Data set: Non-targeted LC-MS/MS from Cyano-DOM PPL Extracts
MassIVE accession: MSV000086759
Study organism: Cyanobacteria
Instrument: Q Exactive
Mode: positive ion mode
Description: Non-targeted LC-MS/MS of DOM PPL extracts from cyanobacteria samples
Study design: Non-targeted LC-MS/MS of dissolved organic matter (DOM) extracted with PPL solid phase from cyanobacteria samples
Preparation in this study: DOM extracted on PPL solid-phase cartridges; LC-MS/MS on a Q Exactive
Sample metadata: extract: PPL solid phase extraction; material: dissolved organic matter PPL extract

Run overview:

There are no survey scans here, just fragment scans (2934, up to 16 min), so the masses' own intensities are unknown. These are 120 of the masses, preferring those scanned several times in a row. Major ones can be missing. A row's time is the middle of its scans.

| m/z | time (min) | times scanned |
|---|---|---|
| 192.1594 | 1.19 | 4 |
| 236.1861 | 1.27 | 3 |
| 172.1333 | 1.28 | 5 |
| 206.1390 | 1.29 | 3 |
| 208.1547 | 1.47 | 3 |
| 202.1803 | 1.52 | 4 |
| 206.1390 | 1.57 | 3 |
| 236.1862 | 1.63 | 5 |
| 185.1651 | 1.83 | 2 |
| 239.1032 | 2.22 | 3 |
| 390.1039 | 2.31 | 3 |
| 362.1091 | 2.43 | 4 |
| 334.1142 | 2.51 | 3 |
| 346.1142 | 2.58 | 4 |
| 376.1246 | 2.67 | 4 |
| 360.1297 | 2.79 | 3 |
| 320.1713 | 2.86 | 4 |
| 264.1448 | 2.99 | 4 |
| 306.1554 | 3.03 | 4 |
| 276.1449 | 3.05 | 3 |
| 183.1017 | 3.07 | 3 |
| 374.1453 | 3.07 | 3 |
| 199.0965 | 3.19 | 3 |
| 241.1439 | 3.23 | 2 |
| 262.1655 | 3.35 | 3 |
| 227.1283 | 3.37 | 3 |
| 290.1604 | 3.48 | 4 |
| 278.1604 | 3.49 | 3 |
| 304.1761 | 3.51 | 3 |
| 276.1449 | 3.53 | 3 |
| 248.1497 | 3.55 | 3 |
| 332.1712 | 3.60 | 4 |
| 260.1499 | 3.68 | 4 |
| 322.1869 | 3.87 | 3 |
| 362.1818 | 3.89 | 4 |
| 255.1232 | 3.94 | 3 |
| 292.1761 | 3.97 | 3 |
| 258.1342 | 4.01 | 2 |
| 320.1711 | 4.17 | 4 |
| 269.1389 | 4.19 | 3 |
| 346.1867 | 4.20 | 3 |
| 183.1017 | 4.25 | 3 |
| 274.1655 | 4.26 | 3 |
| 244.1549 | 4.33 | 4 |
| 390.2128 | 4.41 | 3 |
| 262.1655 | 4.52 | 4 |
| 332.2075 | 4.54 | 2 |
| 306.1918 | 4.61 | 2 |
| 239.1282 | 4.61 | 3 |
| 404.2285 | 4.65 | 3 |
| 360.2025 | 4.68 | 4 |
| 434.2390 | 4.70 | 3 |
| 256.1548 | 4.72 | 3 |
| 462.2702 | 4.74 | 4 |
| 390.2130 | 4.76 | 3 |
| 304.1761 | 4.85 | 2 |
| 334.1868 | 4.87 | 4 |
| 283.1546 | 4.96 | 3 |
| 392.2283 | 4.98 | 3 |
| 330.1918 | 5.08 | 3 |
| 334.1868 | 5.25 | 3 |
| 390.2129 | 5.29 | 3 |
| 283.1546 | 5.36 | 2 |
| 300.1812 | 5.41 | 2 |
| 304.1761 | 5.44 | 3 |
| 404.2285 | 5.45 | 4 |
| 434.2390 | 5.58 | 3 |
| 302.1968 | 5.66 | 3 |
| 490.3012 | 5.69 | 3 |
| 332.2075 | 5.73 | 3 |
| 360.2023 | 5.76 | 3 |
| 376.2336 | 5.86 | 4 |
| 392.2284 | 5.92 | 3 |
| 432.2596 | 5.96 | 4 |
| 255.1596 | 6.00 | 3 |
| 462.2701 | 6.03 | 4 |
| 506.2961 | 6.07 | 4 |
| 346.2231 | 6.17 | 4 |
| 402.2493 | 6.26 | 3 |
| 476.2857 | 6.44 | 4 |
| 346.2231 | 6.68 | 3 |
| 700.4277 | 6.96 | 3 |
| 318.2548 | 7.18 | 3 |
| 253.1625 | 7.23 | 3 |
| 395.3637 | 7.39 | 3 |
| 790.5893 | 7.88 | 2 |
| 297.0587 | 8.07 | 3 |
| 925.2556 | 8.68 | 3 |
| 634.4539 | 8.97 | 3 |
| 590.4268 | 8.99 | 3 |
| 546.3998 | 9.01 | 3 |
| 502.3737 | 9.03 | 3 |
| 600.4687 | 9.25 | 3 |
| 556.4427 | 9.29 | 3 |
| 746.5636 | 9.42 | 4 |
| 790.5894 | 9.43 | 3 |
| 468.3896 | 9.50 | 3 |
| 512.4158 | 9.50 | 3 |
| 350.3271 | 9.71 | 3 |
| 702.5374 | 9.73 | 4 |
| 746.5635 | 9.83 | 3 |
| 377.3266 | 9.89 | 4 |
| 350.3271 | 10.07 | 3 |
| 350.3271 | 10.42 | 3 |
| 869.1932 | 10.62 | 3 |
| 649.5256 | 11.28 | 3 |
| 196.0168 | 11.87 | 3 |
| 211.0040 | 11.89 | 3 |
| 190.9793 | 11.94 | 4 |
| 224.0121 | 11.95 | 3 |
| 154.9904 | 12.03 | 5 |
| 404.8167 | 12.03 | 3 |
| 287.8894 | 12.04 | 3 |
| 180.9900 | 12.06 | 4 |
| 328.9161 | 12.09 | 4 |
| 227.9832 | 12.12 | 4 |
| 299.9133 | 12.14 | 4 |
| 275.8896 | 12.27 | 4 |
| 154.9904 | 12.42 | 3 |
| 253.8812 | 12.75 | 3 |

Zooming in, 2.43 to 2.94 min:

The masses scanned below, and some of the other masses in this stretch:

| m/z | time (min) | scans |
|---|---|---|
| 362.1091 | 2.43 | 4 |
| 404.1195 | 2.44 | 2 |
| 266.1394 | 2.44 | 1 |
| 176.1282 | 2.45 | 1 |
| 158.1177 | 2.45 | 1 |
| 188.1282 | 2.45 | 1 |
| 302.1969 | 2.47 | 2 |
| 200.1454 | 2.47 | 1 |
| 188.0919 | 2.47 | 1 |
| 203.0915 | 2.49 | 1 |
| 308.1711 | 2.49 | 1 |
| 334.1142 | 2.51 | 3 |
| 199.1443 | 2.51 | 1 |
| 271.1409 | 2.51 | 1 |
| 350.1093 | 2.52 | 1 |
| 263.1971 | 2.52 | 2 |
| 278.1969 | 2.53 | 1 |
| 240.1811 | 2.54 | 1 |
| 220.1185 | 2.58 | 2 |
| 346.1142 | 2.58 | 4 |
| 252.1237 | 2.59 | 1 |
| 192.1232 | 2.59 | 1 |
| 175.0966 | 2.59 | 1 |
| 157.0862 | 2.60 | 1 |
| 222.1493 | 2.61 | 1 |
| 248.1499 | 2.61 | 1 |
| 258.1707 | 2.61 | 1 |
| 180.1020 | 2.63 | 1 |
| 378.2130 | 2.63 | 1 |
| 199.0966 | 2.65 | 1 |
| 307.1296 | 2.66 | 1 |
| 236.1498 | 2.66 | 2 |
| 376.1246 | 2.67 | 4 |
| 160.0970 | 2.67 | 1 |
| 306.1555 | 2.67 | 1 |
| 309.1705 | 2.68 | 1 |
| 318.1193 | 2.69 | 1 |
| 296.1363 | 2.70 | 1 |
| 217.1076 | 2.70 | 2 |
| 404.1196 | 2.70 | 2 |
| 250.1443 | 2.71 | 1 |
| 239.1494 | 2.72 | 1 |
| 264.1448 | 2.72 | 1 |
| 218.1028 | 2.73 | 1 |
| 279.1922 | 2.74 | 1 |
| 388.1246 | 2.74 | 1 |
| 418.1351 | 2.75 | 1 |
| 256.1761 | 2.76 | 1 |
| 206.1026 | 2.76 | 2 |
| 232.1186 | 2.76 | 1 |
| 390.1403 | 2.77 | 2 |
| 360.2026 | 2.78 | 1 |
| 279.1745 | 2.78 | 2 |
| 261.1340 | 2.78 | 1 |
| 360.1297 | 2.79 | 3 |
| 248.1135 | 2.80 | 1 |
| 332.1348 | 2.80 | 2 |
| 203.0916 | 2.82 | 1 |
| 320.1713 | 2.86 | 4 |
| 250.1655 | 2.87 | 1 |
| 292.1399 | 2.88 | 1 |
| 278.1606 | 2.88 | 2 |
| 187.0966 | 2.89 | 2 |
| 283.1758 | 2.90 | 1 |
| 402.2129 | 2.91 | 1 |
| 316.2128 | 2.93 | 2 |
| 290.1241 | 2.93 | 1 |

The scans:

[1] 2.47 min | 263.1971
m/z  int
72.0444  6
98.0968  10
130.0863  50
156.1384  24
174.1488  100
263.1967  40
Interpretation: C12H27N2O4+; most likely C12H26N2O4 as [M+H]+. No structure assigned. Confidence 0.98.
Fragment ions:
m/z 263.1967 C12H27N2O4+ precursor
m/z 174.1488 C9H20NO2+
m/z 156.1384 C9H18NO+
m/z 130.0863 C6H12NO2+
m/z 98.0968 C6H12N+
m/z 72.0444 C3H6NO+

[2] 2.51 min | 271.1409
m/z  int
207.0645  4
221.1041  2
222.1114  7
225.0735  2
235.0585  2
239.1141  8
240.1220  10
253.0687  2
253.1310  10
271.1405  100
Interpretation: C11H19N4O4+; most likely C11H18N4O4 as [M+H]+. No structure assigned. Confidence 0.85.
Fragment ions:
m/z 271.1405 C11H19N4O4+ precursor
m/z 253.1310 C11H17N4O3+
m/z 240.1220 C10H16N4O3+•
m/z 239.1141 C10H15N4O3+
m/z 225.0735 C9H11N3O4+•
m/z 222.1114 C10H14N4O2+•
m/z 221.1041 C10H13N4O2+
m/z 207.0645 C9H9N3O3+•

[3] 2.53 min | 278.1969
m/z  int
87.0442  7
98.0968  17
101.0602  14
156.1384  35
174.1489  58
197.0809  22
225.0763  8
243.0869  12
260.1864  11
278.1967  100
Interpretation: C13H28NO5+; most likely C13H27NO5 as [M+H]+. No structure assigned. Confidence 0.70.
Fragment ions:
m/z 278.1967 C13H28NO5+ precursor
m/z 260.1864 C13H26NO4+
m/z 174.1489 C9H20NO2+
m/z 156.1384 C9H18NO+
m/z 101.0602 C5H9O2+
m/z 98.0968 C6H12N+
m/z 87.0442 C4H7O2+

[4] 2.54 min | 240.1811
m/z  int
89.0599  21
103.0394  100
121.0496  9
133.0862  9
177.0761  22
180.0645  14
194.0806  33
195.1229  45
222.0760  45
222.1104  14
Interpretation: C10H26NO5+; most likely C10H22O5 as [M+NH4]+. No structure assigned. Confidence 0.77.
Fragment ions:
m/z 195.1229 C8H19O5+
m/z 121.0496 C4H9O4+
m/z 103.0394 C4H7O3+
m/z 89.0599 C4H9O2+

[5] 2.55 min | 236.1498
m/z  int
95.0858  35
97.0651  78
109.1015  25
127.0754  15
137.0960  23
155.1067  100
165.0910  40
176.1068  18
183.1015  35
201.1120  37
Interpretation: C10H22NO5+; most likely C10H18O5 as [M+NH4]+. No structure assigned. Confidence 0.97.
Fragment ions:
m/z 201.1120 C10H17O4+
m/z 183.1015 C10H15O3+
m/z 165.0910 C10H13O2+
m/z 155.1067 C9H15O2+
m/z 137.0960 C9H13O+
m/z 127.0754 C7H11O2+
m/z 109.1015 C8H13+
m/z 97.0651 C6H9O+
m/z 95.0858 C7H11+

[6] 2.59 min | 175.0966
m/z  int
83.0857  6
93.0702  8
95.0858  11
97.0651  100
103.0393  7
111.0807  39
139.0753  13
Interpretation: C8H15O4+; most likely C8H14O4 as [M+H]+. No structure assigned. Confidence 0.78.
Fragment ions:
m/z 139.0753 C8H11O2+
m/z 111.0807 C7H11O+
m/z 103.0393 C4H7O3+
m/z 97.0651 C6H9O+
m/z 95.0858 C7H11+
m/z 93.0702 C7H9+
m/z 83.0857 C6H11+

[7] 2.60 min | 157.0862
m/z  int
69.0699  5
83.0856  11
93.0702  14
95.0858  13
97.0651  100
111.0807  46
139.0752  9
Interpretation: Elutes with scan 6, and together they fit one molecule, C8H14O4, as [M+H]+ there and [M+H-H2O]+ here. The ion is then C8H13O3+.
Fragment ions:
m/z 139.0752 C8H11O2+
m/z 111.0807 C7H11O+
m/z 97.0651 C6H9O+
m/z 95.0858 C7H11+
m/z 93.0702 C7H9+
m/z 83.0856 C6H11+
m/z 69.0699 C5H9+

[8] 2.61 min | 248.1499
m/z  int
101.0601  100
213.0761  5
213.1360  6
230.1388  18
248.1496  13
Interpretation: Ion formula C11H22NO5+; adduct and structure open. Confidence 0.99.
Fragment ions:
m/z 248.1496 C11H22NO5+ precursor
m/z 230.1388 C11H20NO4+
m/z 101.0601 C5H9O2+

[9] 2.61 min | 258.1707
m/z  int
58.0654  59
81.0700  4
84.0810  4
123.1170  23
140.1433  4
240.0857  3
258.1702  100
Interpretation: C13H24NO4+; most likely C13H23NO4 as [M+H]+. No structure assigned. Confidence 0.99.
Fragment ions:
m/z 258.1702 C13H24NO4+ precursor
m/z 140.1433 C9H18N+
m/z 123.1170 C9H15+
m/z 84.0810 C5H10N+
m/z 81.0700 C6H9+
m/z 58.0654 C3H8N+
Chance of each structure for C13H23NO4 [M+H]+:
0.39 4-oxo-4-(2,2,6,6-tetramethylpiperidin-4-yl)oxybutanoic acid, CC1(C)CC(OC(=O)CCC(=O)O)CC(C)(C)N1
0.07 COC(=O)CC(=O)OC1CC(C)(C)NC(C)(C)C1
0.54 something else

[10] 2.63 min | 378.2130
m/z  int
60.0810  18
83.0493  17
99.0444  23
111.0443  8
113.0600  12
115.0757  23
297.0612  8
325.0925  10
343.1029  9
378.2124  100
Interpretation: Best ion formula, uncertain: C17H32NO8+. Confidence 0.59.
Fragment ions:
m/z 378.2124 C17H32NO8+ precursor
m/z 115.0757 C6H11O2+
m/z 113.0600 C6H9O2+
m/z 111.0443 C6H7O2+
m/z 99.0444 C5H7O2+
m/z 83.0493 C5H7O+
m/z 60.0810 C3H10N+

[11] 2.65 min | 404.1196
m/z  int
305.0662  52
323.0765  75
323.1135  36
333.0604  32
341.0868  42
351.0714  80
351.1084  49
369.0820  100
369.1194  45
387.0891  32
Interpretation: C16H22NO11+; most likely C16H18O11 as [M+NH4]+. No structure assigned. Confidence 0.88.
Fragment ions:
m/z 369.0820 C16H17O10+
m/z 351.0714 C16H15O9+
m/z 341.0868 C15H17O9+
m/z 333.0604 C16H13O8+
m/z 323.0765 C15H15O8+
m/z 305.0662 C15H13O7+

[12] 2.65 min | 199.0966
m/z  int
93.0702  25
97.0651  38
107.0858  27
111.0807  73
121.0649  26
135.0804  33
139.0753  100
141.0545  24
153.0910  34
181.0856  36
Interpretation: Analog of Hydroxyphenyllactic acid (O=C(O)C(O)Cc1ccc(O)cc1); mass difference +16.0313, +CH4. So [M+H]+ of C10H14O4. The link is tentative.
Fragment ions:
m/z 181.0856 C10H13O3+
m/z 153.0910 C9H13O2+
m/z 139.0753 C8H11O2+
m/z 135.0804 C9H11O+
m/z 121.0649 C8H9O+
m/z 111.0807 C7H11O+
m/z 107.0858 C8H11+
m/z 97.0651 C6H9O+
m/z 93.0702 C7H9+

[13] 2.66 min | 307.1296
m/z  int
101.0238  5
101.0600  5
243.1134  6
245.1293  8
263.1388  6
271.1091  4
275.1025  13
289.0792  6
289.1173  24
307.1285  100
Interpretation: C15H19N2O5+; most likely C15H18N2O5 as [M+H]+. No structure assigned. Confidence 0.79.
Fragment ions:
m/z 307.1285 C15H19N2O5+ precursor
m/z 289.1173 C15H17N2O4+
m/z 275.1025 C14H15N2O4+
m/z 271.1091 C15H15N2O3+
m/z 263.1388 C14H19N2O3+
m/z 245.1293 C14H17N2O2+
m/z 243.1134 C14H15N2O2+
m/z 101.0600 C5H9O2+
m/z 101.0238 C4H5O3+

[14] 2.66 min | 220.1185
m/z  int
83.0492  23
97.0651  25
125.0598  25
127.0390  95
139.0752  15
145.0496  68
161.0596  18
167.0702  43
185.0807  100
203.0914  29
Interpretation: C9H18NO5+; most likely C9H14O5 as [M+NH4]+. No structure assigned. Confidence 0.86.
Fragment ions:
m/z 203.0914 C9H15O5+
m/z 185.0807 C9H13O4+
m/z 167.0702 C9H11O3+
m/z 145.0496 C6H9O4+
m/z 139.0752 C8H11O2+
m/z 127.0390 C6H7O3+
m/z 125.0598 C7H9O2+
m/z 97.0651 C6H9O+
m/z 83.0492 C5H7O+

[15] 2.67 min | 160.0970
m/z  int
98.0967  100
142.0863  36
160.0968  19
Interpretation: C7H14NO3+; most likely C7H13NO3 as [M+H]+. No structure assigned. Confidence 0.93.
Fragment ions:
m/z 160.0968 C7H14NO3+ precursor
m/z 142.0863 C7H12NO2+
m/z 98.0967 C6H12N+
Chance of each structure for C7H13NO3 [M+H]+:
0.10 7-amino-3-oxoheptanoic acid, NCCCCC(=O)CC(=O)O
0.90 something else

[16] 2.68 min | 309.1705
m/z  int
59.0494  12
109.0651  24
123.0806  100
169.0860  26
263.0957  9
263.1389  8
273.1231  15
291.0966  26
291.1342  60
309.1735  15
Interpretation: Best ion formula, uncertain: C17H25O5+. Confidence 0.57.
Fragment ions:
m/z 309.1735 C17H25O5+ precursor
m/z 169.0860 C9H13O3+
m/z 109.0651 C7H9O+
m/z 59.0494 C3H7O+

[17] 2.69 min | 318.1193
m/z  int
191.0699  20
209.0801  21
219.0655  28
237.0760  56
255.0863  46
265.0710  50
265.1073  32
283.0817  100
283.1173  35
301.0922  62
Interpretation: C13H20NO8+; most likely C13H16O8 as [M+NH4]+. No structure assigned. Confidence 0.99.
Fragment ions:
m/z 301.0922 C13H17O8+
m/z 283.0817 C13H15O7+
m/z 265.0710 C13H13O6+
m/z 255.0863 C12H15O6+
m/z 237.0760 C12H13O5+
m/z 219.0655 C12H11O4+
m/z 209.0801 C11H13O4+
m/z 191.0699 C11H11O3+

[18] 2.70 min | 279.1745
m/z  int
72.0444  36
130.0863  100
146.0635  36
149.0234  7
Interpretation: Formula candidates: C12H27N2O3S+, score 0.61. Top candidate: [M+H]+ of C12H26N2O3S. Assuming C12H27N2O3S+: assigned product ions: 146.0635 C6H12NOS+, 130.0863 C6H12NO2+, 72.0444 C3H6NO+.

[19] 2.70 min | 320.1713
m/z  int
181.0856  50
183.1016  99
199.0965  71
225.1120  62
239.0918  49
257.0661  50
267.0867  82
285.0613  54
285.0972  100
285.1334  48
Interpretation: Best ion formula, uncertain: C14H26NO7+. Confidence 0.66.
Fragment ions:
m/z 285.1334 C14H21O6+
m/z 239.0918 C12H15O5+
m/z 225.1120 C12H17O4+
m/z 199.0965 C10H15O4+
m/z 183.1016 C10H15O3+

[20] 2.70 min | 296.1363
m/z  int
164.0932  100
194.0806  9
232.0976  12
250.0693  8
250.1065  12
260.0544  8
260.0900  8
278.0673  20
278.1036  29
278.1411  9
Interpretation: C12H18N5O4+; most likely C12H17N5O4 as [M+H]+. No structure assigned. A better scan would help confirm this. Confidence 0.91.
Fragment ions:
m/z 250.1065 C11H14N4O3+•
m/z 194.0806 C10H12NO3+
m/z 164.0932 C7H10N5+
Chance of each structure for C12H17N5O4 [M+H]+:
0.10 N6,N6-Dimethyladenosine, CN(C)c1ncnc2c1ncn2C1OC(CO)C(O)C1O
0.06 n6-ethyladenosine, CCNc1ncnc2c1ncn2C1OC(CO)C(O)C1O
0.84 something else

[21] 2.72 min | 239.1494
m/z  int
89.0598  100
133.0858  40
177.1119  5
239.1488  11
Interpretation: [M+H]+ of C10H22O6, probably pentaethylene glycol, OCCOCCOCCOCCOCCO. Confidence 0.90.
Fragment ions:
m/z 239.1488 C10H23O6+ precursor
m/z 177.1119 C8H17O4+ (*CCOCCOCCOCCO)
m/z 133.0858 C6H13O3+ (*CCOCCOCCO)
m/z 89.0598 C4H9O2+ (*CCOCCO)
Chance of each structure for C10H22O6 [M+H]+:
0.90 pentaethylene glycol, OCCOCCOCCOCCOCCO
0.10 something else

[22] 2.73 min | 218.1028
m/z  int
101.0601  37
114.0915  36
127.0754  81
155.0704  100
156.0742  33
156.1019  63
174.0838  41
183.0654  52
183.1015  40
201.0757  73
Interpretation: C9H16NO5+; most likely C9H15NO5 as [M+H]+. No structure assigned. Confidence 0.83.
Fragment ions:
m/z 201.0757 C9H13O5+
m/z 183.0654 C9H11O4+
m/z 156.1019 C8H14NO2+
m/z 155.0704 C8H11O3+
m/z 127.0754 C7H11O2+
m/z 114.0915 C6H12NO+
m/z 101.0601 C5H9O2+

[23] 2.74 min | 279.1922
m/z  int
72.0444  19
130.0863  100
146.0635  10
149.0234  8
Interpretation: Formula candidates: C12H27N2O5+, score 0.54. Assuming C12H27N2O5+: assigned ions: 130.0863 C6H12NO2+, 72.0444 C3H6NO+.

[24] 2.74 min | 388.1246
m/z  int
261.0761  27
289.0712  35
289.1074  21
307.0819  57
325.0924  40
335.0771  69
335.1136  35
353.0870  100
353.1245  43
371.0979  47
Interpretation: C16H22NO10+; most likely C16H18O10 as [M+NH4]+. No structure assigned. Confidence 0.90.
Fragment ions:
m/z 371.0979 C16H19O10+
m/z 353.0870 C16H17O9+
m/z 335.0771 C16H15O8+
m/z 325.0924 C15H17O8+
m/z 307.0819 C15H15O7+
m/z 289.0712 C15H13O6+
m/z 261.0761 C14H13O5+

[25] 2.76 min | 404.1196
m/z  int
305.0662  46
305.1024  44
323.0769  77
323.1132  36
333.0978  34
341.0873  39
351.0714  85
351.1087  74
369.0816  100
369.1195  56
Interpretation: C16H22NO11+; most likely C16H18O11 as [M+NH4]+. No structure assigned. Confidence 0.88.
Fragment ions:
m/z 369.0816 C16H17O10+
m/z 351.0714 C16H15O9+
m/z 341.0873 C15H17O9+
m/z 323.0769 C15H15O8+
m/z 305.0662 C15H13O7+

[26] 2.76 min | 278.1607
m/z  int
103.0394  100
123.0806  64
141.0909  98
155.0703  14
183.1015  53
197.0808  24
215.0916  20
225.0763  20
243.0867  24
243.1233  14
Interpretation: C12H24NO6+; most likely C12H20O6 as [M+NH4]+. No structure assigned. Confidence 0.85.
Fragment ions:
m/z 243.1233 C12H19O5+
m/z 215.0916 C10H15O5+
m/z 197.0808 C10H13O4+
m/z 183.1015 C10H15O3+
m/z 141.0909 C8H13O2+
m/z 103.0394 C4H7O3+

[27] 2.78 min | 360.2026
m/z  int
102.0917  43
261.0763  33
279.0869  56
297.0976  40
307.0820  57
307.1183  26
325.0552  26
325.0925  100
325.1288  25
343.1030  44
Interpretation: C17H30NO7+; most likely C17H29NO7 as [M+H]+. No structure assigned. Much of the strong signal is not assigned to this ion.

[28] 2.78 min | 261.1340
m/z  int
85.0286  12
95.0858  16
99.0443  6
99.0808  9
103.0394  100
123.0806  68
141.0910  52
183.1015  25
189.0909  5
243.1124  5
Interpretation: Best ion formula, uncertain: C12H21O6+. Confidence 0.84.
Fragment ions:
m/z 189.0909 C12H13O2+
m/z 183.1015 C10H15O3+
m/z 141.0910 C8H13O2+
m/z 103.0394 C4H7O3+
m/z 99.0808 C6H11O+
m/z 99.0443 C5H7O2+
m/z 95.0858 C7H11+
m/z 85.0286 C4H5O2+

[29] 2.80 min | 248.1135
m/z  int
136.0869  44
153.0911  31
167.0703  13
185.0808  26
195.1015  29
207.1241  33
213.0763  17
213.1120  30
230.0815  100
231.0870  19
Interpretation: Best ion formula, uncertain: C10H18NO6+. A better scan would help confirm this.

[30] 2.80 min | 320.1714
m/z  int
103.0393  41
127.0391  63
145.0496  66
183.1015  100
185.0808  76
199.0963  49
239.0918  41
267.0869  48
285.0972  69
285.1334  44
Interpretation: C14H26NO7+; most likely C14H22O7 as [M+NH4]+. No structure assigned. Confidence 0.87.
Fragment ions:
m/z 285.1334 C14H21O6+
m/z 239.0918 C12H15O5+
m/z 199.0963 C10H15O4+
m/z 185.0808 C9H13O4+
m/z 183.1015 C10H15O3+
m/z 145.0496 C6H9O4+
m/z 127.0391 C6H7O3+
m/z 103.0393 C4H7O3+

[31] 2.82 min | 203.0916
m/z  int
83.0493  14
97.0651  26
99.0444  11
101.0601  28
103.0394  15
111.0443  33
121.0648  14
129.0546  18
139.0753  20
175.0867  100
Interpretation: Ion formula C9H15O5+; adduct and structure open. Confidence 0.99.
Fragment ions:
m/z 139.0753 C8H11O2+
m/z 129.0546 C6H9O3+
m/z 121.0648 C8H9O+
m/z 111.0443 C6H7O2+
m/z 103.0394 C4H7O3+
m/z 101.0601 C5H9O2+
m/z 99.0444 C5H7O2+
m/z 97.0651 C6H9O+
m/z 83.0493 C5H7O+

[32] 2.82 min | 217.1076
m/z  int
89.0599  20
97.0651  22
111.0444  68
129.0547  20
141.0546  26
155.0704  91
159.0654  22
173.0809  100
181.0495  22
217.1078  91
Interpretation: Best ion formula, uncertain: C10H17O5+. Confidence 0.66.
Fragment ions:
m/z 217.1078 C10H17O5+ precursor
m/z 173.0809 C8H13O4+
m/z 159.0654 C7H11O4+
m/z 155.0704 C8H11O3+
m/z 141.0546 C7H9O3+
m/z 129.0547 C6H9O3+
m/z 111.0444 C6H7O2+
m/z 97.0651 C6H9O+
m/z 89.0599 C4H9O2+
Chance of each structure:
0.06 Lactone G (AA-DEG), O=C1CCCCC(=O)OCCOCCO1 as [M+H]+
0.04 bis(2-hydroxyethyl) hexanedioate, O=C(CCCCC(=O)OCCO)OCCO as [M+H-H2O]+
0.90 something else

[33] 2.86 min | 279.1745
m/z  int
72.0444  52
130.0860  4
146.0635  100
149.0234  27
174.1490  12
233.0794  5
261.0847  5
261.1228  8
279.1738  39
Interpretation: Formula candidates: C12H27N2O3S+, score 0.32. By mass alone: 72.0444 C3H6NO+.

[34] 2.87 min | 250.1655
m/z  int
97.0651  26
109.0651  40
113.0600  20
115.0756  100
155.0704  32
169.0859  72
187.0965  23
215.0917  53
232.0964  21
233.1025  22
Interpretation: C11H24NO5+; most likely C11H20O5 as [M+NH4]+. No structure assigned. Confidence 0.83.
Fragment ions:
m/z 187.0965 C9H15O4+
m/z 169.0859 C9H13O3+
m/z 155.0704 C8H11O3+
m/z 115.0756 C6H11O2+
m/z 113.0600 C6H9O2+
m/z 109.0651 C7H9O+
m/z 97.0651 C6H9O+

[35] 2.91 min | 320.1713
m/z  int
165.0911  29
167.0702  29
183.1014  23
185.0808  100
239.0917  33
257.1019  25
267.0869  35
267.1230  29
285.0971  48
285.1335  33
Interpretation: Best ion formula, uncertain: C14H26NO7+. Confidence 0.66.
Fragment ions:
m/z 285.1335 C14H21O6+
m/z 267.1230 C14H19O5+
m/z 257.1019 C12H17O6+
m/z 239.0917 C12H15O5+
m/z 185.0808 C9H13O4+
m/z 183.1014 C10H15O3+
m/z 167.0702 C9H11O3+
m/z 165.0911 C10H13O2+

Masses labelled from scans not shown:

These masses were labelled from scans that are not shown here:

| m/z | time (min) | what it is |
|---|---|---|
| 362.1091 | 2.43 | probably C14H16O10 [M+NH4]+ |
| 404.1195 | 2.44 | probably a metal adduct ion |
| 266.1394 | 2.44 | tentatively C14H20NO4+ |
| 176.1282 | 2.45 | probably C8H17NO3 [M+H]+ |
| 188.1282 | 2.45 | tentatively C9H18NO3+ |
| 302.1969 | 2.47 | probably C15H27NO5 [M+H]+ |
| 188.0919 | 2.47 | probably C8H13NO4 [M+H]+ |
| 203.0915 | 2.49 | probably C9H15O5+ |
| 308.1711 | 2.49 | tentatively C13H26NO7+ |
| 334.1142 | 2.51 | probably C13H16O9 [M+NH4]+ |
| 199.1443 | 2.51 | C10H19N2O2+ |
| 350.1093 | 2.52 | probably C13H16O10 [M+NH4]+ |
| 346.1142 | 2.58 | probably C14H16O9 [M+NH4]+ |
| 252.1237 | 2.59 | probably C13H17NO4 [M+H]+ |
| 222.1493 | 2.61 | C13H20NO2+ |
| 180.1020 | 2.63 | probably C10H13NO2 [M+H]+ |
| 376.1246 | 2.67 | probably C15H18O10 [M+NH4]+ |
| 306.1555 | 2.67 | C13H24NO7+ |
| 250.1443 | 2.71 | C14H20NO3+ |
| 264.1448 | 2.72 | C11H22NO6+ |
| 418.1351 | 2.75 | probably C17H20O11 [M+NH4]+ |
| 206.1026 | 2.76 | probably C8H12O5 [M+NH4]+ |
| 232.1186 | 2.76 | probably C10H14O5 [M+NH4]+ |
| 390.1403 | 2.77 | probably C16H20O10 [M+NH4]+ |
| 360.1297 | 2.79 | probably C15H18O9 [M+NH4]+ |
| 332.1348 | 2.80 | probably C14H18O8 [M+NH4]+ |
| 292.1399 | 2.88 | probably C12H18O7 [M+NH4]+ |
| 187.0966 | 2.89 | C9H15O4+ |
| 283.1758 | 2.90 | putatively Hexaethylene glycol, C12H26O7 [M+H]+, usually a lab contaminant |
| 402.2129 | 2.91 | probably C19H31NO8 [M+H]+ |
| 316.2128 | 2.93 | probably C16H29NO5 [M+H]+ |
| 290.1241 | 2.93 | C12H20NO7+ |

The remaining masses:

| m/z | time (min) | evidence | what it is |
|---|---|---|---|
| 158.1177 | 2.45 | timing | probably [M+H-H2O]+ of the molecule that gives 176.1282 (C8H17NO3) |
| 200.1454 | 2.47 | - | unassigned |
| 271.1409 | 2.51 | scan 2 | probably C11H18N4O4 [M+H]+ |
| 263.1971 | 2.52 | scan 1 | probably C12H26N2O4 [M+H]+ |
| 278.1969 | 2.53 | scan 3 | probably C13H27NO5 [M+H]+ |
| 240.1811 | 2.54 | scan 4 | probably C10H22O5 [M+NH4]+ |
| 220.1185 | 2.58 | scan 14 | probably C9H14O5 [M+NH4]+ |
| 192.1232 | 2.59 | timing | probably [M+NH4]+ of the molecule that gives 175.0966 (C8H14O4) |
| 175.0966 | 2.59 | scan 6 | probably C8H14O4 [M+H]+ |
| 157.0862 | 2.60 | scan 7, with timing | probably [M+H-H2O]+ of the molecule that gives 175.0966 (C8H14O4) |
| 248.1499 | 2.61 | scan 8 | C11H22NO5+ |
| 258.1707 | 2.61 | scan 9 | probably C13H23NO4 [M+H]+ |
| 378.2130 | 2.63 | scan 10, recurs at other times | tentatively C17H32NO8+ (perhaps background, or a peak's tail) |
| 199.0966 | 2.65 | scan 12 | probably C10H14O4 [M+H]+ |
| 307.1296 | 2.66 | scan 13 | probably C15H18N2O5 [M+H]+ |
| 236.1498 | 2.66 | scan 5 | probably C10H18O5 [M+NH4]+ |
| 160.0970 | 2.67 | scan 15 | probably C7H13NO3 [M+H]+ |
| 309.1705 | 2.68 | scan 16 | tentatively C17H25O5+ |
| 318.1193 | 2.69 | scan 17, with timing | probably C13H16O8 [M+NH4]+, though it may just be [M+Na]+ of the molecule that gives 296.1363 (C12H17N5O4) |
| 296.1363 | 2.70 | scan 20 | probably C12H17N5O4 [M+H]+ |
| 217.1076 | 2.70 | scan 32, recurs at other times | tentatively C10H17O5+ (perhaps background, or a peak's tail) |
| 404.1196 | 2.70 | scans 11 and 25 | probably C16H18O11 [M+NH4]+ |
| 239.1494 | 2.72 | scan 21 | likely pentaethylene glycol, C10H22O6 [M+H]+, usually a lab contaminant |
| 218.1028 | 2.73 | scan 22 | probably C9H15NO5 [M+H]+ |
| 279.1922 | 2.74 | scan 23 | unassigned |
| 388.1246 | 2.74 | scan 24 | probably C16H18O10 [M+NH4]+ |
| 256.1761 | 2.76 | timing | probably [M+NH4]+ of the molecule that gives 239.1494 (likely pentaethylene glycol), usually a lab contaminant |
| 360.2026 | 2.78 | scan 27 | probably C17H29NO7 [M+H]+ (the spectrum may be mixed) |
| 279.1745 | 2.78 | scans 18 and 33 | unassigned |
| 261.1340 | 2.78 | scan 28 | tentatively C12H21O6+ |
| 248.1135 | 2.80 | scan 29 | tentatively C10H18NO6+ |
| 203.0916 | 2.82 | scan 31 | C9H15O5+ |
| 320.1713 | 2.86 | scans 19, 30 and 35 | probably C14H22O7 [M+NH4]+ |
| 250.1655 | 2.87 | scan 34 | probably C11H20O5 [M+NH4]+ |
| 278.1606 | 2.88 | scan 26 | probably C12H20O6 [M+NH4]+ |

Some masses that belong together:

- At 2.45 min, 2 masses probably come from one molecule, C8H17NO3: 176.1282 [M+H]+ and 158.1177 [M+H-H2O]+.
- At 2.59 min, 3 masses probably come from one molecule, C8H14O4: 175.0966 [M+H]+, 192.1232 [M+NH4]+ and 157.0862 [M+H-H2O]+.
- At 2.72 min, 2 masses probably come from one molecule, likely pentaethylene glycol (C10H22O6), usually a lab contaminant: 239.1494 [M+H]+ and 256.1761 [M+NH4]+.